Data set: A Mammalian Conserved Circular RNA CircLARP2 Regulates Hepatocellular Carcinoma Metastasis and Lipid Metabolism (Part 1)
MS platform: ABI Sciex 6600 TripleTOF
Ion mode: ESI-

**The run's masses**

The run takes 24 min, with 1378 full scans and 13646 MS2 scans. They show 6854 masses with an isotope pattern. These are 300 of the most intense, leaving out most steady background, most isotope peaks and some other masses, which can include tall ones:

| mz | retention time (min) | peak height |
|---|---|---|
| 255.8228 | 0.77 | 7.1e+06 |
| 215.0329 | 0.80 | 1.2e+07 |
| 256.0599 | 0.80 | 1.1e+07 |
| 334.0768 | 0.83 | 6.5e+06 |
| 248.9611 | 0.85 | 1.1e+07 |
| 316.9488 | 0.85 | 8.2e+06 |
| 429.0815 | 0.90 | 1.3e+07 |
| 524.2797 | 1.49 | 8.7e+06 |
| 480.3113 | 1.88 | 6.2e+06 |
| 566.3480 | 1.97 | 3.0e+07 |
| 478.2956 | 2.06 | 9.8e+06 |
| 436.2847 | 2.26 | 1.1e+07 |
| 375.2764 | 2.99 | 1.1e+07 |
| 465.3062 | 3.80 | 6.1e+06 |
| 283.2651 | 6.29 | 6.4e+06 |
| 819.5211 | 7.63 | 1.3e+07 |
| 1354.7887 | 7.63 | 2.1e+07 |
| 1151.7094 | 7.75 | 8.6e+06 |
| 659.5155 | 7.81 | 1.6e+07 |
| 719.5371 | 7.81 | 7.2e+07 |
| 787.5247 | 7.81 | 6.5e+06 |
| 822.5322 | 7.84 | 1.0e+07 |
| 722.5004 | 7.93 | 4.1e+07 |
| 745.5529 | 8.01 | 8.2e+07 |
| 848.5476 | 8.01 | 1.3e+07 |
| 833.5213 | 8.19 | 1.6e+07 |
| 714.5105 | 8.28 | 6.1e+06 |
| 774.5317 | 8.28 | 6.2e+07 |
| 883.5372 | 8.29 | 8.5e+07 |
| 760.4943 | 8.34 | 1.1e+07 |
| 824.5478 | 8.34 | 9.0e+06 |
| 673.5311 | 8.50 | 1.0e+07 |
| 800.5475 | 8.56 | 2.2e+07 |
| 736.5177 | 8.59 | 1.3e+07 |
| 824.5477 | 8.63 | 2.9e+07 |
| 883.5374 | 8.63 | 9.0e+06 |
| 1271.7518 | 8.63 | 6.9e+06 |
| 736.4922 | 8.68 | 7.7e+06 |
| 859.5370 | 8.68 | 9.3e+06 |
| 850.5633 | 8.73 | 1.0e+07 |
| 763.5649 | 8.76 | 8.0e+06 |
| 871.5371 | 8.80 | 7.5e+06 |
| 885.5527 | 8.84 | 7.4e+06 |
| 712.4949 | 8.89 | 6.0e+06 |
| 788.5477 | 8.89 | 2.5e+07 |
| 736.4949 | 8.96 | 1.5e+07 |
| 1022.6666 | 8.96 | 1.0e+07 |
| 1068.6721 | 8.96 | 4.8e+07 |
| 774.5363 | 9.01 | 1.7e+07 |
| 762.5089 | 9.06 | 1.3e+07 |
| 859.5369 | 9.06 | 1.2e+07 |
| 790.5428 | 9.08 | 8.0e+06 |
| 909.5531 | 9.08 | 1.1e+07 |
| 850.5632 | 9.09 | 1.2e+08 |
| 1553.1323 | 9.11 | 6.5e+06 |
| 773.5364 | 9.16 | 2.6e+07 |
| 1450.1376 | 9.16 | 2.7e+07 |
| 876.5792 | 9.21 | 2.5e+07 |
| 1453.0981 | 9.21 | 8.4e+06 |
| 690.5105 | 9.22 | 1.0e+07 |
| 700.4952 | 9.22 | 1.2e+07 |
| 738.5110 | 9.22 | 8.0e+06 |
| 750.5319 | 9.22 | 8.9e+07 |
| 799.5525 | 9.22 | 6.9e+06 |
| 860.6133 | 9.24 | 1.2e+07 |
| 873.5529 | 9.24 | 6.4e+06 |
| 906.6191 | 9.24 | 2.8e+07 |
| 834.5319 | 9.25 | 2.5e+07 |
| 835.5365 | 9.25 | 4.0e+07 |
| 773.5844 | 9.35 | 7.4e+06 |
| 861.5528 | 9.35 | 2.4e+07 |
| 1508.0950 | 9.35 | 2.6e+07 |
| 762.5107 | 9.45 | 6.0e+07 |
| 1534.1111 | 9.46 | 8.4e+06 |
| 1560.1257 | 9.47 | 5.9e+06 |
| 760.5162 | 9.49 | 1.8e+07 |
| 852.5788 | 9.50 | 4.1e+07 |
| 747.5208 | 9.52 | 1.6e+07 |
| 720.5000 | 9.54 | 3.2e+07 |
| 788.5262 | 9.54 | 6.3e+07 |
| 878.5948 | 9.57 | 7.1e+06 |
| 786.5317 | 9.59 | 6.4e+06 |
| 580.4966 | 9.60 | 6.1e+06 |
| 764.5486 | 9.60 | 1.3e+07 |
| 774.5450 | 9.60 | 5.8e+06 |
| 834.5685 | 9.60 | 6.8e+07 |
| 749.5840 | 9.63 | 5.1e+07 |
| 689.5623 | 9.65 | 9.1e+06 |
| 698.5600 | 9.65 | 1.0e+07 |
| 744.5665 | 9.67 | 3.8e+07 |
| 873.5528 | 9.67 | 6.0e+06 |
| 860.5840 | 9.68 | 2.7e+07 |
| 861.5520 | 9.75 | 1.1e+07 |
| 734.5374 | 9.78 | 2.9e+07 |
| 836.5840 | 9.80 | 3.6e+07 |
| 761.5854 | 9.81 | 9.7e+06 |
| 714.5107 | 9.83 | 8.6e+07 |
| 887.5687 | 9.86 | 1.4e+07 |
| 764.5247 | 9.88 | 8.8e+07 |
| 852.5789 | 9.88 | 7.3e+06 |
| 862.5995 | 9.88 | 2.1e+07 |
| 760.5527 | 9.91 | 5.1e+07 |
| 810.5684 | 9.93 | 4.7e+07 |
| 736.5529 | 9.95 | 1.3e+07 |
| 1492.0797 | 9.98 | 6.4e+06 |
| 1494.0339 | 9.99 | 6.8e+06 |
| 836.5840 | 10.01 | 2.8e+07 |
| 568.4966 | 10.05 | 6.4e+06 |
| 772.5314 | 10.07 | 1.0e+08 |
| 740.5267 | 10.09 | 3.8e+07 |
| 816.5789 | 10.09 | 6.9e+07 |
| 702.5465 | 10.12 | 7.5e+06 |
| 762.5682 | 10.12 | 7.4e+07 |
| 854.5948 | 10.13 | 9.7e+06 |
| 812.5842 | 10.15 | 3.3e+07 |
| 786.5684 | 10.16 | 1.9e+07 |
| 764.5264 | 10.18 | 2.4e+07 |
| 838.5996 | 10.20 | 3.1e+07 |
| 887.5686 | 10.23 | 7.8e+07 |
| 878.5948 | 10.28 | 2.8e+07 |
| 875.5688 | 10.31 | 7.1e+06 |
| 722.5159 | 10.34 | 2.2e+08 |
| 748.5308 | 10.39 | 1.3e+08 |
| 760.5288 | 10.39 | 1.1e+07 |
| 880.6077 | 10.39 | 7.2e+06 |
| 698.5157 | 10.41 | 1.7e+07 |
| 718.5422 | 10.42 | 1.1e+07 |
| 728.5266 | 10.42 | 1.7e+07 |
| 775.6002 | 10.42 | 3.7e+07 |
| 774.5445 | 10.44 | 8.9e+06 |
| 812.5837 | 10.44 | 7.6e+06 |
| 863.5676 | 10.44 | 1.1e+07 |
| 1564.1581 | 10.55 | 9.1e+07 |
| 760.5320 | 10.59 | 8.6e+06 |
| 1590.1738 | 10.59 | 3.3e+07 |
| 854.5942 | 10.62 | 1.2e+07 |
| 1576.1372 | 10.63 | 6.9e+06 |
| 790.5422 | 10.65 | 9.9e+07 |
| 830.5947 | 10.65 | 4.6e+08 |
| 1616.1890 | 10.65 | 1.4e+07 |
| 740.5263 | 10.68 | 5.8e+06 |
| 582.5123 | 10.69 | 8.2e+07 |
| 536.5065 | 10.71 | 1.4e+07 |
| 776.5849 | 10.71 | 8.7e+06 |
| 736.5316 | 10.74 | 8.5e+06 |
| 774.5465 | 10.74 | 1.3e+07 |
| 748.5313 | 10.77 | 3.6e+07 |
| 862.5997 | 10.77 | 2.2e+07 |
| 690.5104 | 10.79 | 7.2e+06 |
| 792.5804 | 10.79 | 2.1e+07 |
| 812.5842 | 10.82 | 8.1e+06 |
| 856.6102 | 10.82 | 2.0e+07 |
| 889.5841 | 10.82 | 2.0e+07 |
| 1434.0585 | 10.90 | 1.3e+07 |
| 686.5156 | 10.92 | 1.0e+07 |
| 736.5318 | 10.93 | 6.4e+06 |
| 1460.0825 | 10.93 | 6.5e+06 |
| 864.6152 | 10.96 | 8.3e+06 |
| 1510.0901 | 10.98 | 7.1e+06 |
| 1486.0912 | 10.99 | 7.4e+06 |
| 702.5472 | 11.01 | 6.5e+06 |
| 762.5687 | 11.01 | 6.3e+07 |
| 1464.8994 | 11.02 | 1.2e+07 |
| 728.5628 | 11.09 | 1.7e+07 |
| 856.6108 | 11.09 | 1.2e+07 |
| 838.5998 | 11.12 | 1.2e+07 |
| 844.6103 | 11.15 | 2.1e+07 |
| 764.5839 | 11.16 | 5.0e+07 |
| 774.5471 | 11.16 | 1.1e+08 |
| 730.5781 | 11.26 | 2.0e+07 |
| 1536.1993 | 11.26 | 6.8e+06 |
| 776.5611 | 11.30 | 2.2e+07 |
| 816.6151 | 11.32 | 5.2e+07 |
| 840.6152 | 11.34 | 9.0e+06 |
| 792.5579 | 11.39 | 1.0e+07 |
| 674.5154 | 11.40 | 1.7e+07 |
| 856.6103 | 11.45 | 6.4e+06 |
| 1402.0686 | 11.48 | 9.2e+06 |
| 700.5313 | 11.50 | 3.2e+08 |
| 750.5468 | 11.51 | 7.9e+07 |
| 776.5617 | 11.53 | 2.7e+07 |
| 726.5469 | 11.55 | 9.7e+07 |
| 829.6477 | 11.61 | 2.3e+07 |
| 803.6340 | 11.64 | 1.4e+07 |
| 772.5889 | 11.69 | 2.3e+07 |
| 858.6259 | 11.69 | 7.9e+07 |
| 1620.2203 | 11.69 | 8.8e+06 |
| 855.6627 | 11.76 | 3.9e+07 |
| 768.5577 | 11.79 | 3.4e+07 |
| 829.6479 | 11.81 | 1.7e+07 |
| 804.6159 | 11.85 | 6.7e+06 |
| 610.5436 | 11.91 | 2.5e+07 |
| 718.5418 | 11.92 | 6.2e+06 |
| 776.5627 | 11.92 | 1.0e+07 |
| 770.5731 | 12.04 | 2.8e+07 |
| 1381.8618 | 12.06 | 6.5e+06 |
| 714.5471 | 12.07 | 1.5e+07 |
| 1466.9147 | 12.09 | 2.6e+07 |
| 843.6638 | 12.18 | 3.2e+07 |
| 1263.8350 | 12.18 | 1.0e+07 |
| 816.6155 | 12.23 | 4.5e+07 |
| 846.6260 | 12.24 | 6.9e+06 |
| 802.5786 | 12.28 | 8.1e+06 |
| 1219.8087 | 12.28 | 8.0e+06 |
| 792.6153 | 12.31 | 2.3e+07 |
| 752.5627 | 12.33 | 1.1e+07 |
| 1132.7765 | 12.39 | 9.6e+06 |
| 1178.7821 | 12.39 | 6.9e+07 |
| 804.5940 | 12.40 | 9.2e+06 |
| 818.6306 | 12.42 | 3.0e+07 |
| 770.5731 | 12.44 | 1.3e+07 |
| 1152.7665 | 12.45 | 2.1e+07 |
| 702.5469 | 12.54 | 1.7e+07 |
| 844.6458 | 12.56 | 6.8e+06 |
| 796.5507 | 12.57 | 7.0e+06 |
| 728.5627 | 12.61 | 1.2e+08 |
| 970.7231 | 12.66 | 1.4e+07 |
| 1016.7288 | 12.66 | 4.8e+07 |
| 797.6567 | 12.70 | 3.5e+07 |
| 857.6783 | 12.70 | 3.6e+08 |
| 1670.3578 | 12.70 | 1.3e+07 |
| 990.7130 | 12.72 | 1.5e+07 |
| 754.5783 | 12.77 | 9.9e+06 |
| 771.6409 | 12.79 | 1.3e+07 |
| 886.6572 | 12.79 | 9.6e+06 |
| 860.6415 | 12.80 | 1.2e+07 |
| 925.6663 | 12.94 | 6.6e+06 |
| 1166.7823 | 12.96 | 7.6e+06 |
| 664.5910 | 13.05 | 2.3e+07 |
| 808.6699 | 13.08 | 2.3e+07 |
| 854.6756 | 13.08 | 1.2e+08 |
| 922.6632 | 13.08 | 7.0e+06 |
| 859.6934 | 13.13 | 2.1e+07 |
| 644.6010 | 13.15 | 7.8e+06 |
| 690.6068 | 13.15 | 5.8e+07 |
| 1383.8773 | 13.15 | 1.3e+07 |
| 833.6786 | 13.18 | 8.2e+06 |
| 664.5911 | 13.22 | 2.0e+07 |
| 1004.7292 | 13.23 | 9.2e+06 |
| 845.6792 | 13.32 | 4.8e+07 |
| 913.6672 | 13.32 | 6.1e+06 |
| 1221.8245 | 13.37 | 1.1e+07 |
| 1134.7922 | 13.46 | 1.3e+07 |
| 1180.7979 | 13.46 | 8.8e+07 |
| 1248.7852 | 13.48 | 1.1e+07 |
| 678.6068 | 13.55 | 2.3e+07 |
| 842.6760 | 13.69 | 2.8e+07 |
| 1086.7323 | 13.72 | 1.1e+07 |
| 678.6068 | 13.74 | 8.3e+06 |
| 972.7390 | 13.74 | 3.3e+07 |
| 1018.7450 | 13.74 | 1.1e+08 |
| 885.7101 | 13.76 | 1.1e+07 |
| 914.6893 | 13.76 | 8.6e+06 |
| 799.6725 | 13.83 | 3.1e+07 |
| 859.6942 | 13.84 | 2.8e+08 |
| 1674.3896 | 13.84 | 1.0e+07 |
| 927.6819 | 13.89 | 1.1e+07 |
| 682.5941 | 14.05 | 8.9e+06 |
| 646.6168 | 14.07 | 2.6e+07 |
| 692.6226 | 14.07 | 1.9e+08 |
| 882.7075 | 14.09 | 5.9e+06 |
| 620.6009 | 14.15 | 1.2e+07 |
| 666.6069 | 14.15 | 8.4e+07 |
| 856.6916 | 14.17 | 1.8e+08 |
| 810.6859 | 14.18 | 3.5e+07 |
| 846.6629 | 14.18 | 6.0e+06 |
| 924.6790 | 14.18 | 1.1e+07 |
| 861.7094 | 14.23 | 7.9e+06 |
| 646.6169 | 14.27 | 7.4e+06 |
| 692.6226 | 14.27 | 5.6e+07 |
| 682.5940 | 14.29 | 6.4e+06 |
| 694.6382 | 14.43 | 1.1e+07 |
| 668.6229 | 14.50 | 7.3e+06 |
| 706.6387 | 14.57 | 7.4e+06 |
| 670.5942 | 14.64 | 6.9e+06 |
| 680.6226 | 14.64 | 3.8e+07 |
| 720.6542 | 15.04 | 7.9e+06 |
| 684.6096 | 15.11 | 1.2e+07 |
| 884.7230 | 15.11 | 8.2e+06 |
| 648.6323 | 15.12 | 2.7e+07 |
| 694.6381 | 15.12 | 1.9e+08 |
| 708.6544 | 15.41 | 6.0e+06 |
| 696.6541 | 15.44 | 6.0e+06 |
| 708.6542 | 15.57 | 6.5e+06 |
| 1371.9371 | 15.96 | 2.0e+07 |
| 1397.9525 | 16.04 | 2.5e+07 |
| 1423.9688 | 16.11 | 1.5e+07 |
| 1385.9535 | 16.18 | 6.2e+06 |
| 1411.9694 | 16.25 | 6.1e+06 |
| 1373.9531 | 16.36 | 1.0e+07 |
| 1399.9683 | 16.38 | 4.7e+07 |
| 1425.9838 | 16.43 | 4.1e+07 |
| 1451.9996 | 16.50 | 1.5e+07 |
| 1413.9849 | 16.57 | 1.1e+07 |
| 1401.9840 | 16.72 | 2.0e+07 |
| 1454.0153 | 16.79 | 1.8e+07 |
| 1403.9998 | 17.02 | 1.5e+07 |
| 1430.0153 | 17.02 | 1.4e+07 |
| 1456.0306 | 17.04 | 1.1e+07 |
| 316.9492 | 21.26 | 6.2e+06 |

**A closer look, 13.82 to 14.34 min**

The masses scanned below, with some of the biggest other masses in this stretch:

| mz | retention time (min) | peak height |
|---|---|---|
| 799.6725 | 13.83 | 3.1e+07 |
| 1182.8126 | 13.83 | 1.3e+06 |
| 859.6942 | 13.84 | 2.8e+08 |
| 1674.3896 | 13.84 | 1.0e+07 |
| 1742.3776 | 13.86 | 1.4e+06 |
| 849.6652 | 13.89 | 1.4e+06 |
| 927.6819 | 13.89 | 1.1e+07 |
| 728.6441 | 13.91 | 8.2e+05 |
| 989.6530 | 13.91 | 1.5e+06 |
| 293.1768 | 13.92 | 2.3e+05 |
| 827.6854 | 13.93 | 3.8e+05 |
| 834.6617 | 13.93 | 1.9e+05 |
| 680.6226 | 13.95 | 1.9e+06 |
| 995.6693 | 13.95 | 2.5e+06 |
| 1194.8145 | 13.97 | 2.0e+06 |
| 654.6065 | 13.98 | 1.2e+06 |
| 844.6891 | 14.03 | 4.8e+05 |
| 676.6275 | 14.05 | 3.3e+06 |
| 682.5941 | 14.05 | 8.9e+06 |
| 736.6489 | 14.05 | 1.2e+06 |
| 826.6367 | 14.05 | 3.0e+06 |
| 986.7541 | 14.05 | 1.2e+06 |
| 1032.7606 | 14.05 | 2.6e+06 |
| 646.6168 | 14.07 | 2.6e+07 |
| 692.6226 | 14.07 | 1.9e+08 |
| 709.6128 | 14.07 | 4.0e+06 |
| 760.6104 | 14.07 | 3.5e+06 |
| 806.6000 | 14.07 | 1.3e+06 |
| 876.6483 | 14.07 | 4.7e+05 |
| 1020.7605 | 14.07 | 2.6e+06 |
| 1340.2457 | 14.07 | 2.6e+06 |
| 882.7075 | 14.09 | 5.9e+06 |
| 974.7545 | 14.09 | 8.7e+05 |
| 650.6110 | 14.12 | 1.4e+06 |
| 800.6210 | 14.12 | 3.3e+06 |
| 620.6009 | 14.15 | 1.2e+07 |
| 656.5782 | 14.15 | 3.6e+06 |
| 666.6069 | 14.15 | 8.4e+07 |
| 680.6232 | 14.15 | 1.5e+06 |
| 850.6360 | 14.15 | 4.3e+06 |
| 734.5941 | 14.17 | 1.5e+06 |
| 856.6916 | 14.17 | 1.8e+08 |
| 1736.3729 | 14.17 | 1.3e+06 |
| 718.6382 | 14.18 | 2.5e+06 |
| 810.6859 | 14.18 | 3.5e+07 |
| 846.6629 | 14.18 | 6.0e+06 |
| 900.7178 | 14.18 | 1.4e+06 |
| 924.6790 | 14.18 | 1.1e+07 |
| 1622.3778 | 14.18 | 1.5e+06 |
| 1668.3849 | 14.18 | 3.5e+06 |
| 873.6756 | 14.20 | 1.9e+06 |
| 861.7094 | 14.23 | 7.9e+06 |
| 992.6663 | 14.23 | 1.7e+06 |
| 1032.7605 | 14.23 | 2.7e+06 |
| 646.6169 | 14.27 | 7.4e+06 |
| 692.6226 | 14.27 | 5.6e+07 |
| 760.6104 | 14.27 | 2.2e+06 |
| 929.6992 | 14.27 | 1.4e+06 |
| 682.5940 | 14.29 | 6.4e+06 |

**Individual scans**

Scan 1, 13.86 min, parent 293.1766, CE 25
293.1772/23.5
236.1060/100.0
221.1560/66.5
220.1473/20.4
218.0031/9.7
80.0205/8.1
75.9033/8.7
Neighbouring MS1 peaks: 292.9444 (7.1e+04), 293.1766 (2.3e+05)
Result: Likely formula C17H26O4 ([M-H]-, ion C17H25O4-). Estimated probability 0.98.
Candidates for C17H26O4 [M-H]-, with the chance of each:
- CC(C)(C)C1=CC(O)(CCC(=O)O)C=C(C(C)(C)C)C1=O (0.18)
- CCOC(=O)C1=CC(O)(C(C)(C)C)C(=O)C(C(C)(C)C)=C1 (0.04)
- (3,5-ditert-butyl-4-hydroxyphenyl) 3-hydroxypropanoate, CC(C)(C)c1cc(OC(=O)CCO)cc(C(C)(C)C)c1O (0.04)
- not listed (0.74)

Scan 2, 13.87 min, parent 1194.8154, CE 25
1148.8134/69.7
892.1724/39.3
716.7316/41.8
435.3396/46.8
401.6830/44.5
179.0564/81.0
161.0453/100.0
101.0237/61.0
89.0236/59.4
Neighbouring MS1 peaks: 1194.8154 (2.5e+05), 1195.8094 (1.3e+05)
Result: Composition C62H116NO20-; not identified further. A better scan would help confirm this.

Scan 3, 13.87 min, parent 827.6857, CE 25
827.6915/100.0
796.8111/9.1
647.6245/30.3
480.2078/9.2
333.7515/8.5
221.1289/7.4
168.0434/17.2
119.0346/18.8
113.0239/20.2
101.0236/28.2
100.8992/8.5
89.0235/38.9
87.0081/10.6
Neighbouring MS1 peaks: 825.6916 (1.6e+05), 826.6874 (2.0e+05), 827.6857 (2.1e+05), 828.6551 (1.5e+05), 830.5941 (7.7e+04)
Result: Best ion formula, uncertain: C48H94N2O6P-. The selected precursor is its M+2 isotope peak.

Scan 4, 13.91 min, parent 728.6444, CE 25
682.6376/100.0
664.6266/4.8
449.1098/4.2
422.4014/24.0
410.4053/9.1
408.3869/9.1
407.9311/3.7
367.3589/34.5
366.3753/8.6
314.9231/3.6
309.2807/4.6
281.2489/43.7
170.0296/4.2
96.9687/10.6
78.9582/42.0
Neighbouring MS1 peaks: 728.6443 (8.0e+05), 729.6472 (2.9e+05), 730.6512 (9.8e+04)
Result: Composition C43H86NO7-; not identified further. Estimated probability 0.98.

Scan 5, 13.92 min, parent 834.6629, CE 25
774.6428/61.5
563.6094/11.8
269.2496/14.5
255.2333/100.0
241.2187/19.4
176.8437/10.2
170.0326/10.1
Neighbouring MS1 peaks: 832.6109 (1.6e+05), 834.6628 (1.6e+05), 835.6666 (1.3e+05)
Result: Composition C46H93NO9P-; not identified further. Estimated probability 0.99.

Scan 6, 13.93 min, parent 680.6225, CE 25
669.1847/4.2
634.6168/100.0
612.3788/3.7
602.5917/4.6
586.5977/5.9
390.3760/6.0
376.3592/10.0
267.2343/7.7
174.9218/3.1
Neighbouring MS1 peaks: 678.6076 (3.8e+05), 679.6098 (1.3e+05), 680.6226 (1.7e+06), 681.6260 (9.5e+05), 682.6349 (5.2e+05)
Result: Fragments: 634.6168 C41H80NO3-, 376.3592 C25H46NO-. Composition C42H82NO5-; not identified further. Estimated probability 1.00.

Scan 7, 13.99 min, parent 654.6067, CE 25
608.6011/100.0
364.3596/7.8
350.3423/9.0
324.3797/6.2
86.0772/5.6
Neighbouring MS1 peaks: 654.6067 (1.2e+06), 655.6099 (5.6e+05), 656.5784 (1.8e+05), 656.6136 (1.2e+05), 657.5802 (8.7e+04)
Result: Composition C40H80NO5-; not identified further. Estimated probability 1.00.

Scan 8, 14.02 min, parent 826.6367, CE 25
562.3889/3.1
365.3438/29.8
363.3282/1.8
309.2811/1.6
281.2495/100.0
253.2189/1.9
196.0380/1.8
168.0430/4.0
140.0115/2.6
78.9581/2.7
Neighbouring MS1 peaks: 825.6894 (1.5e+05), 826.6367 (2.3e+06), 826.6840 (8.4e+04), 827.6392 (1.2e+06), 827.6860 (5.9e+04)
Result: phosphatidylethanolamine; PE 18:1_24:1; C47H90NO8P; [M-H]-. Double-bond positions are not determined.

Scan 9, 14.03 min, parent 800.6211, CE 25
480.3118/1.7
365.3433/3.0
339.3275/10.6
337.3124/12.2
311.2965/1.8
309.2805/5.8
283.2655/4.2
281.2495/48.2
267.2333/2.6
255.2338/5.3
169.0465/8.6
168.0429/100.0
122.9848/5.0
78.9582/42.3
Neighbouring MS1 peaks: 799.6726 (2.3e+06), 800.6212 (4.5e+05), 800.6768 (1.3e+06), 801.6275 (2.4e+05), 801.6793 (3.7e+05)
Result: [M-H]- of PE 40:1, C45H88NO8P. Estimated probability 0.90.

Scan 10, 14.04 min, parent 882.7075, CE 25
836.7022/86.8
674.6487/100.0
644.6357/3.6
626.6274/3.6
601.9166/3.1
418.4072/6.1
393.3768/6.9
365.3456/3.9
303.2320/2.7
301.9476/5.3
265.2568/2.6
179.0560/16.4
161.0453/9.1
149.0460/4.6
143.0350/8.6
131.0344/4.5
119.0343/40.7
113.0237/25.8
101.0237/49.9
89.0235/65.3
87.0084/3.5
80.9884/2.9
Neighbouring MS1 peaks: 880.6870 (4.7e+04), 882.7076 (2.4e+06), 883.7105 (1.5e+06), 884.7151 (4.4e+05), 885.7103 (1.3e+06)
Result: Peaks explained: 836.7022 C50H94NO8-, 674.6487 C44H84NO3-, 179.0560 C6H11O6-. Composition C51H96NO10-; not identified further. Estimated probability 1.00.

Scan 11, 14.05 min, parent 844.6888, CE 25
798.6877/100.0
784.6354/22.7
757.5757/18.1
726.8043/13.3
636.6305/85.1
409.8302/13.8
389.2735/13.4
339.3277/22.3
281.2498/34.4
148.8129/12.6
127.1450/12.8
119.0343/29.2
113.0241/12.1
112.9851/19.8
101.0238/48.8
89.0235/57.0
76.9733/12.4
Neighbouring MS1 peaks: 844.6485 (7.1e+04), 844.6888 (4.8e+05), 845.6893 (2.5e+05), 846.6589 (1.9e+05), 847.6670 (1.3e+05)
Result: Composition C48H94NO10-; not identified further. Estimated probability 1.00.

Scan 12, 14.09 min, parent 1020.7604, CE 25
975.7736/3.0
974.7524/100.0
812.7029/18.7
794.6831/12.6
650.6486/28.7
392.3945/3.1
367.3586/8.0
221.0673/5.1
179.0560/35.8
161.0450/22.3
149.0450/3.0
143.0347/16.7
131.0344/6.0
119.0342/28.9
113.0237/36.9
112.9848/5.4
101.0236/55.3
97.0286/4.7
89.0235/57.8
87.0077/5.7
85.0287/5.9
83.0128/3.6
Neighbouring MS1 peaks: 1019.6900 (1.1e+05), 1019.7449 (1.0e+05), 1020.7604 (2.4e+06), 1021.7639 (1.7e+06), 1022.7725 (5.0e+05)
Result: Composition C55H106NO15-; not identified further. Estimated probability 0.98.

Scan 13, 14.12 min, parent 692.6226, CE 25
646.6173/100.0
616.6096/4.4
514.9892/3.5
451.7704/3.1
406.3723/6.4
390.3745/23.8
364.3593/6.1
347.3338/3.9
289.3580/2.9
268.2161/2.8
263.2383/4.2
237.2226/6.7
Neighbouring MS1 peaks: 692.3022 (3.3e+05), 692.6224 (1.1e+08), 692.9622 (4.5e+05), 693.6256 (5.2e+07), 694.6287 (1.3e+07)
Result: Composition C43H82NO5-; not identified further. Estimated probability 1.00.

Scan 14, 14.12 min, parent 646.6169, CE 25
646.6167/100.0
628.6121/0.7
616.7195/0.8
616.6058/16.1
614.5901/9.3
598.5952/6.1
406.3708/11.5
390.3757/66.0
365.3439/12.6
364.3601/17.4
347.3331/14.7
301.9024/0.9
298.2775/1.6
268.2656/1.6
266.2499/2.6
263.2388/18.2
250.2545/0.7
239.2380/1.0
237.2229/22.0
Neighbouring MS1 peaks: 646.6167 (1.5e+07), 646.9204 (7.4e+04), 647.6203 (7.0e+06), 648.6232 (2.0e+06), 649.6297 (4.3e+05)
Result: Appears at about the same time as scan 13, and the two masses fit one molecule, C42H81NO3, as [M+HCOO]- there and [M-H]- here. The ion is then C42H80NO3-.

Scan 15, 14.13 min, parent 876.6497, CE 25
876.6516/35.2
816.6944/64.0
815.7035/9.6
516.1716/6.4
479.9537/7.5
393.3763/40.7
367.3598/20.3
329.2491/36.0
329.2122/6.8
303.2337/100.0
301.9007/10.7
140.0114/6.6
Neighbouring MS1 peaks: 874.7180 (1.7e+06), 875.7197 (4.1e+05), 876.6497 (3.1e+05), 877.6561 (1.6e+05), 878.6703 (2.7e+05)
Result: phosphatidylethanolamine; PE 46:5; C51H92NO8P; [M-H]-. Sum composition; the individual chains are not resolved.

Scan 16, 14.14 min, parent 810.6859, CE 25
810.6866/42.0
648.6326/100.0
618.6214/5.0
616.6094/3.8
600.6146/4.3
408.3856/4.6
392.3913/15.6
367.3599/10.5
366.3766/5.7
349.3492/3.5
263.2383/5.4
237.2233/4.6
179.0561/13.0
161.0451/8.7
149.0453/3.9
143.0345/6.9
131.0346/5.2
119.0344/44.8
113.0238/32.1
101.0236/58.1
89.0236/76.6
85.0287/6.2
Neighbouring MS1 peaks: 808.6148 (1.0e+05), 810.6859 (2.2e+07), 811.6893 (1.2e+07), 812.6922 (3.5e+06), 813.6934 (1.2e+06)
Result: Peaks explained: 648.6326 C42H82NO3-, 119.0344 C4H7O4-. [M-H]- of HexCer 42:1;O2, C48H93NO8. Estimated probability 0.94.

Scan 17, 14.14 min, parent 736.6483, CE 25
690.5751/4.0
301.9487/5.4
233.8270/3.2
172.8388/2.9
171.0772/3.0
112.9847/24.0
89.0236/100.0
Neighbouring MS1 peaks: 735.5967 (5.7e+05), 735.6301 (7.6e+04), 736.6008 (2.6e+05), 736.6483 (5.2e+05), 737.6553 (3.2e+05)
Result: Best ion formula, uncertain: C45H86NO6-. Another ion of the same compound would help confirm this.

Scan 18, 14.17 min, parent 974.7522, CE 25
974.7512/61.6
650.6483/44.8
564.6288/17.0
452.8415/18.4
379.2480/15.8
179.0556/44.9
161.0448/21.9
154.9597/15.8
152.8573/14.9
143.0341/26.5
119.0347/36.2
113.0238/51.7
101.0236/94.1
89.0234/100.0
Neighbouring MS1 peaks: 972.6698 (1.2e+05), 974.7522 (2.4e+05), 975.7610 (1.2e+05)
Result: Elutes with scan 12, whose fragments include this mass, so it may be a piece broken off in the ion source. From this scan alone: Composition C54H104NO13-; not identified further.

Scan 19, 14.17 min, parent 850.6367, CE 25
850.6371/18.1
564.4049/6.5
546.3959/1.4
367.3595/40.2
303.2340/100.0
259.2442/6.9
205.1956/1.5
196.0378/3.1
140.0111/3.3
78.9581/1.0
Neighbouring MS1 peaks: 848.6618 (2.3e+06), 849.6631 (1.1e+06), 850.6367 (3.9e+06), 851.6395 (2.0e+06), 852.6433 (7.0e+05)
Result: Assigned ions: 367.3595 C24H47O2-, 303.2340 C20H31O2-. Level 3: PE 20:4_24:0 | C49H90NO8P | [M-H]-.

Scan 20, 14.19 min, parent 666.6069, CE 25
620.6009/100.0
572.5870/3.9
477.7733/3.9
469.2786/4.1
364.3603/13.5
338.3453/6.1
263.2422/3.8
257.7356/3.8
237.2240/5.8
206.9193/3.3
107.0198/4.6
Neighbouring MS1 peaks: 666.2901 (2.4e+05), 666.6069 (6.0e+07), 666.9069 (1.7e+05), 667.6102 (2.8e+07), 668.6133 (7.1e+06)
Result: Assigned product ions: 620.6009 C40H78NO3-, 364.3603 C24H46NO-, 237.2240 C16H29O-. Composition C41H80NO5-; not identified further. Estimated probability 1.00.

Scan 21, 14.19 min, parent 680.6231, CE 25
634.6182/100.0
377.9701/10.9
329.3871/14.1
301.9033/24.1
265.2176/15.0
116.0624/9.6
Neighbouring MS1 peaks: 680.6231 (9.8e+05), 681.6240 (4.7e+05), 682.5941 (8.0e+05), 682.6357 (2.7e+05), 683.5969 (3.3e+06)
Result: Composition C42H82NO5-; not identified further. A better scan would help confirm this. Estimated probability 0.96.

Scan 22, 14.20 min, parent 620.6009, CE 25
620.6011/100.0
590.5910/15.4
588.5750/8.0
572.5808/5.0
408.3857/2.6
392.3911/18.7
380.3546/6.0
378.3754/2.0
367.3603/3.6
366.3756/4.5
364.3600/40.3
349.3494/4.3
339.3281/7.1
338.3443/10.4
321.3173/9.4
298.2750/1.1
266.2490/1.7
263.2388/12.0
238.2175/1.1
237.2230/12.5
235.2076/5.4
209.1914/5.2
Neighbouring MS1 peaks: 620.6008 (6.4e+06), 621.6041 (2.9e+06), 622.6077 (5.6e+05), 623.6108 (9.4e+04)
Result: Comes out with scan 20, and together they fit one molecule, C40H79NO3, as [M+HCOO]- there and [M-H]- here. Level 3: C40H79NO3 | [M-H]- | Cer 40:1;O2 or isomer.

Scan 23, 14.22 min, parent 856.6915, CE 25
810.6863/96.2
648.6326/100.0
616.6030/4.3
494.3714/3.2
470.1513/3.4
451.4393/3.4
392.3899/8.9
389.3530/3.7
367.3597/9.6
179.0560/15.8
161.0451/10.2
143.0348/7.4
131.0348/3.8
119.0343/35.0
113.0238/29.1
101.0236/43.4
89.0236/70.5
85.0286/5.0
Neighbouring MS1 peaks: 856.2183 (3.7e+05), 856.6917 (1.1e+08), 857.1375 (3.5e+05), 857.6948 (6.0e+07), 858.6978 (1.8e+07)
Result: Elutes with scan 16, and together they fit one molecule, C48H93NO8, as [M-H]- there and [M+HCOO]- here. So this ion is probably C49H94NO10-.

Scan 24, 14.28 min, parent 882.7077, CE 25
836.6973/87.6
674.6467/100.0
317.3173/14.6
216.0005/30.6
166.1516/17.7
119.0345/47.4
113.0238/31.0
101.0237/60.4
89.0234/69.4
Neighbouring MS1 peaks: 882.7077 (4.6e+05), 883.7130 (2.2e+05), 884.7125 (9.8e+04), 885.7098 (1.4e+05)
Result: Assigned product ions: 674.6467 C44H84NO3-, 119.0345 C4H7O4-, 113.0238 C5H5O3-. Composition C51H96NO10-; not identified further.

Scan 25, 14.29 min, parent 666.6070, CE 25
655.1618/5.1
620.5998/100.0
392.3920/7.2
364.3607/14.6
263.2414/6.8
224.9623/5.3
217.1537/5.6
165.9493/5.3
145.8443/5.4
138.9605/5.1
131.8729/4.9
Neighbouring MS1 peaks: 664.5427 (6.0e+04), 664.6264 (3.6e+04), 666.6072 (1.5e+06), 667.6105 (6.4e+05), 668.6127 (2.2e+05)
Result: Comes out with scan 22, and together they fit one molecule, C40H79NO3, as [M-H]- there and [M+HCOO]- here. The ion is then C41H80NO5-.

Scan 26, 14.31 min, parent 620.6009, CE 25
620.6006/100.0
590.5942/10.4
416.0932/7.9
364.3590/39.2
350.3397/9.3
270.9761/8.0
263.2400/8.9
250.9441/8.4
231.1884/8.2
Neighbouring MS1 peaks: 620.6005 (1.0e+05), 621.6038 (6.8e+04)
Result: Appears at about the same time as scan 20, and together they fit one molecule, C40H79NO3, as [M+HCOO]- there and [M-H]- here. Probably Cer 40:1;O2, C40H79NO3, as [M-H]-.

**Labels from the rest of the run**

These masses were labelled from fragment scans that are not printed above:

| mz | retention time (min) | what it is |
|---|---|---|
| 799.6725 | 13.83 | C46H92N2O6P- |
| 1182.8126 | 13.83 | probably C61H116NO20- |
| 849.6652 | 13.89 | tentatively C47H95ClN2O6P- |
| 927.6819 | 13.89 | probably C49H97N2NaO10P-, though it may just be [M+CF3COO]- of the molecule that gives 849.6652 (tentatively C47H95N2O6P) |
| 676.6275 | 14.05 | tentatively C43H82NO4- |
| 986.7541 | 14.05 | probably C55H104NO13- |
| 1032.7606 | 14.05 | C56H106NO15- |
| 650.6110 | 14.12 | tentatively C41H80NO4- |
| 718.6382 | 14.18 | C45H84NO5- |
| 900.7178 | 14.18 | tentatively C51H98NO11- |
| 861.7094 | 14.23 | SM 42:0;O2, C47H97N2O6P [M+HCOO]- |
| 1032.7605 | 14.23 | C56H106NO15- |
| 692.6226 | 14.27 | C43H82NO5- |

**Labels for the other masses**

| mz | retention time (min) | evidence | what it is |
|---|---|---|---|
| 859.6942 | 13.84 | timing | probably [M+HCOO]- of the molecule that gives 849.6652 (tentatively C47H95N2O6P) |
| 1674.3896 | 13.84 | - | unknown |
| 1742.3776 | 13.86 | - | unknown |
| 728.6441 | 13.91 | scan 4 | C43H86NO7- |
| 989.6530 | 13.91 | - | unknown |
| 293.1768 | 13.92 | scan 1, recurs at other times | probably C17H26O4 [M-H]- (perhaps background, or a peak's tail) |
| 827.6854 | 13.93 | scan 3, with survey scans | probably an isotope peak of 826.6827 |
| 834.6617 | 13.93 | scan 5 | C46H93NO9P- |
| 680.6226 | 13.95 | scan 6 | C42H82NO5- |
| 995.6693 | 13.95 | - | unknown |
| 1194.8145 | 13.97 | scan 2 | probably C62H116NO20- |
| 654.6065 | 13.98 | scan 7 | C40H80NO5- |
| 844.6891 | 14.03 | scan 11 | C48H94NO10- |
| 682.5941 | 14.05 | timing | probably [M+Cl]- of the molecule that gives 692.6226 (C42H81NO3) |
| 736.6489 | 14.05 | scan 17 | tentatively C45H86NO6- |
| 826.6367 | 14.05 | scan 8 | PE 18:1_24:1, C47H90NO8P [M-H]- |
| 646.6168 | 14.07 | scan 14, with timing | probably [M-H]- of the molecule that gives 692.6226 (C42H81NO3) |
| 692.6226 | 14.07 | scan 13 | C43H82NO5-, which with 646.6168, 682.5941, 709.6128 and 760.6104 fits [M+HCOO]- of C42H81NO3 |
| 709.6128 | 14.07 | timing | probably [M+NO3]- of the molecule that gives 692.6226 (C42H81NO3) |
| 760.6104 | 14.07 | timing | probably [M+HCOO+HCOONa]- of the molecule that gives 692.6226 (C42H81NO3) |
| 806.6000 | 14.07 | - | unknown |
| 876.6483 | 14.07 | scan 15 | PE 46:5, C51H92NO8P [M-H]- |
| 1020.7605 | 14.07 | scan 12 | C55H106NO15- |
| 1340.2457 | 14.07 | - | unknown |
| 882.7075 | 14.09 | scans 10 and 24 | C51H96NO10- |
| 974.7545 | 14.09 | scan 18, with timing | C54H104NO13-, probably an in-source fragment of the molecule that gives 1020.7605 (C55H106NO15-) |
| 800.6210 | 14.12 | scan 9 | PE 40:1, C45H88NO8P [M-H]- |
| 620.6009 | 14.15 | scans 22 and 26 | likely Cer 40:1;O2, C40H79NO3 [M-H]- |
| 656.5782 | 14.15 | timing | probably [M+Cl]- of the molecule that gives 620.6009 (likely Cer 40:1;O2) |
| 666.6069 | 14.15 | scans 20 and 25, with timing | probably [M+HCOO]- of the molecule that gives 620.6009 (likely Cer 40:1;O2) |
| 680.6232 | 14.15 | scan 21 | probably C42H82NO5- |
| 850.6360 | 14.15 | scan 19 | PE 20:4_24:0, C49H90NO8P [M-H]- |
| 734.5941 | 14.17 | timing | probably [M+CF3COO]- of the molecule that gives 620.6009 (likely Cer 40:1;O2) |
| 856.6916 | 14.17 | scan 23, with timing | probably [M+HCOO]- of the molecule that gives 810.6859 (HexCer 42:1;O2) |
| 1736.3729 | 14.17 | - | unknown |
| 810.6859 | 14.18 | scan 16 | HexCer 42:1;O2, C48H93NO8 [M-H]- |
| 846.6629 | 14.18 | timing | probably [M+Cl]- of the molecule that gives 810.6859 (HexCer 42:1;O2) |
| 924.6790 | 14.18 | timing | probably [M+CF3COO]- of the molecule that gives 810.6859 (HexCer 42:1;O2) |
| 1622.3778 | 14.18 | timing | probably [2M-H]- of the molecule that gives 810.6859 (HexCer 42:1;O2) |
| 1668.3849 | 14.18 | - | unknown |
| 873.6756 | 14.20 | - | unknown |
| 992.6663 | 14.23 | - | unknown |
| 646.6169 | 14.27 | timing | probably [M-H]- of the molecule that gives 692.6226 (C42H81NO3) |
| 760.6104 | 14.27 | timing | probably [M+HCOO+HCOONa]- of the molecule that gives 692.6226 (C42H81NO3) |
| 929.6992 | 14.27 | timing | probably [M+HCOO+HCOONa]- of the molecule that gives 861.7094 (SM 42:0;O2) |
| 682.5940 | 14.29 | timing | probably [M+Cl]- of the molecule that gives 692.6226 (C42H81NO3) |

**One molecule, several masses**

- At 13.89 min, 2 masses probably come from one molecule, C47H95N2O6P: 849.6652 [M+Cl]- and 859.6942 [M+HCOO]-.
- At 14.07 min, 5 masses probably come from one molecule, C42H81NO3: 692.6226 [M+HCOO]-, 646.6168 [M-H]-, 682.5941 [M+Cl]-, 709.6128 [M+NO3]- and 760.6104 [M+HCOO+HCOONa]-.
- At 14.15 min, 4 masses probably come from one molecule, likely Cer 40:1;O2 (C40H79NO3): 620.6009 [M-H]-, 666.6069 [M+HCOO]-, 656.5782 [M+Cl]- and 734.5941 [M+CF3COO]-.
- At 14.18 min, 5 masses probably come from one molecule, HexCer 42:1;O2 (C48H93NO8): 810.6859 [M-H]-, 856.6916 [M+HCOO]-, 846.6629 [M+Cl]-, 924.6790 [M+CF3COO]- and 1622.3778 [2M-H]-.
- At 14.23 min, 2 masses probably come from one molecule, SM 42:0;O2 (C47H97N2O6P): 861.7094 [M+HCOO]- and 929.6992 [M+HCOO+HCOONa]-.
- At 14.27 min, 4 masses probably come from one molecule, C42H81NO3: 692.6226 [M+HCOO]-, 646.6169 [M-H]-, 682.5940 [M+Cl]- and 760.6104 [M+HCOO+HCOONa]-.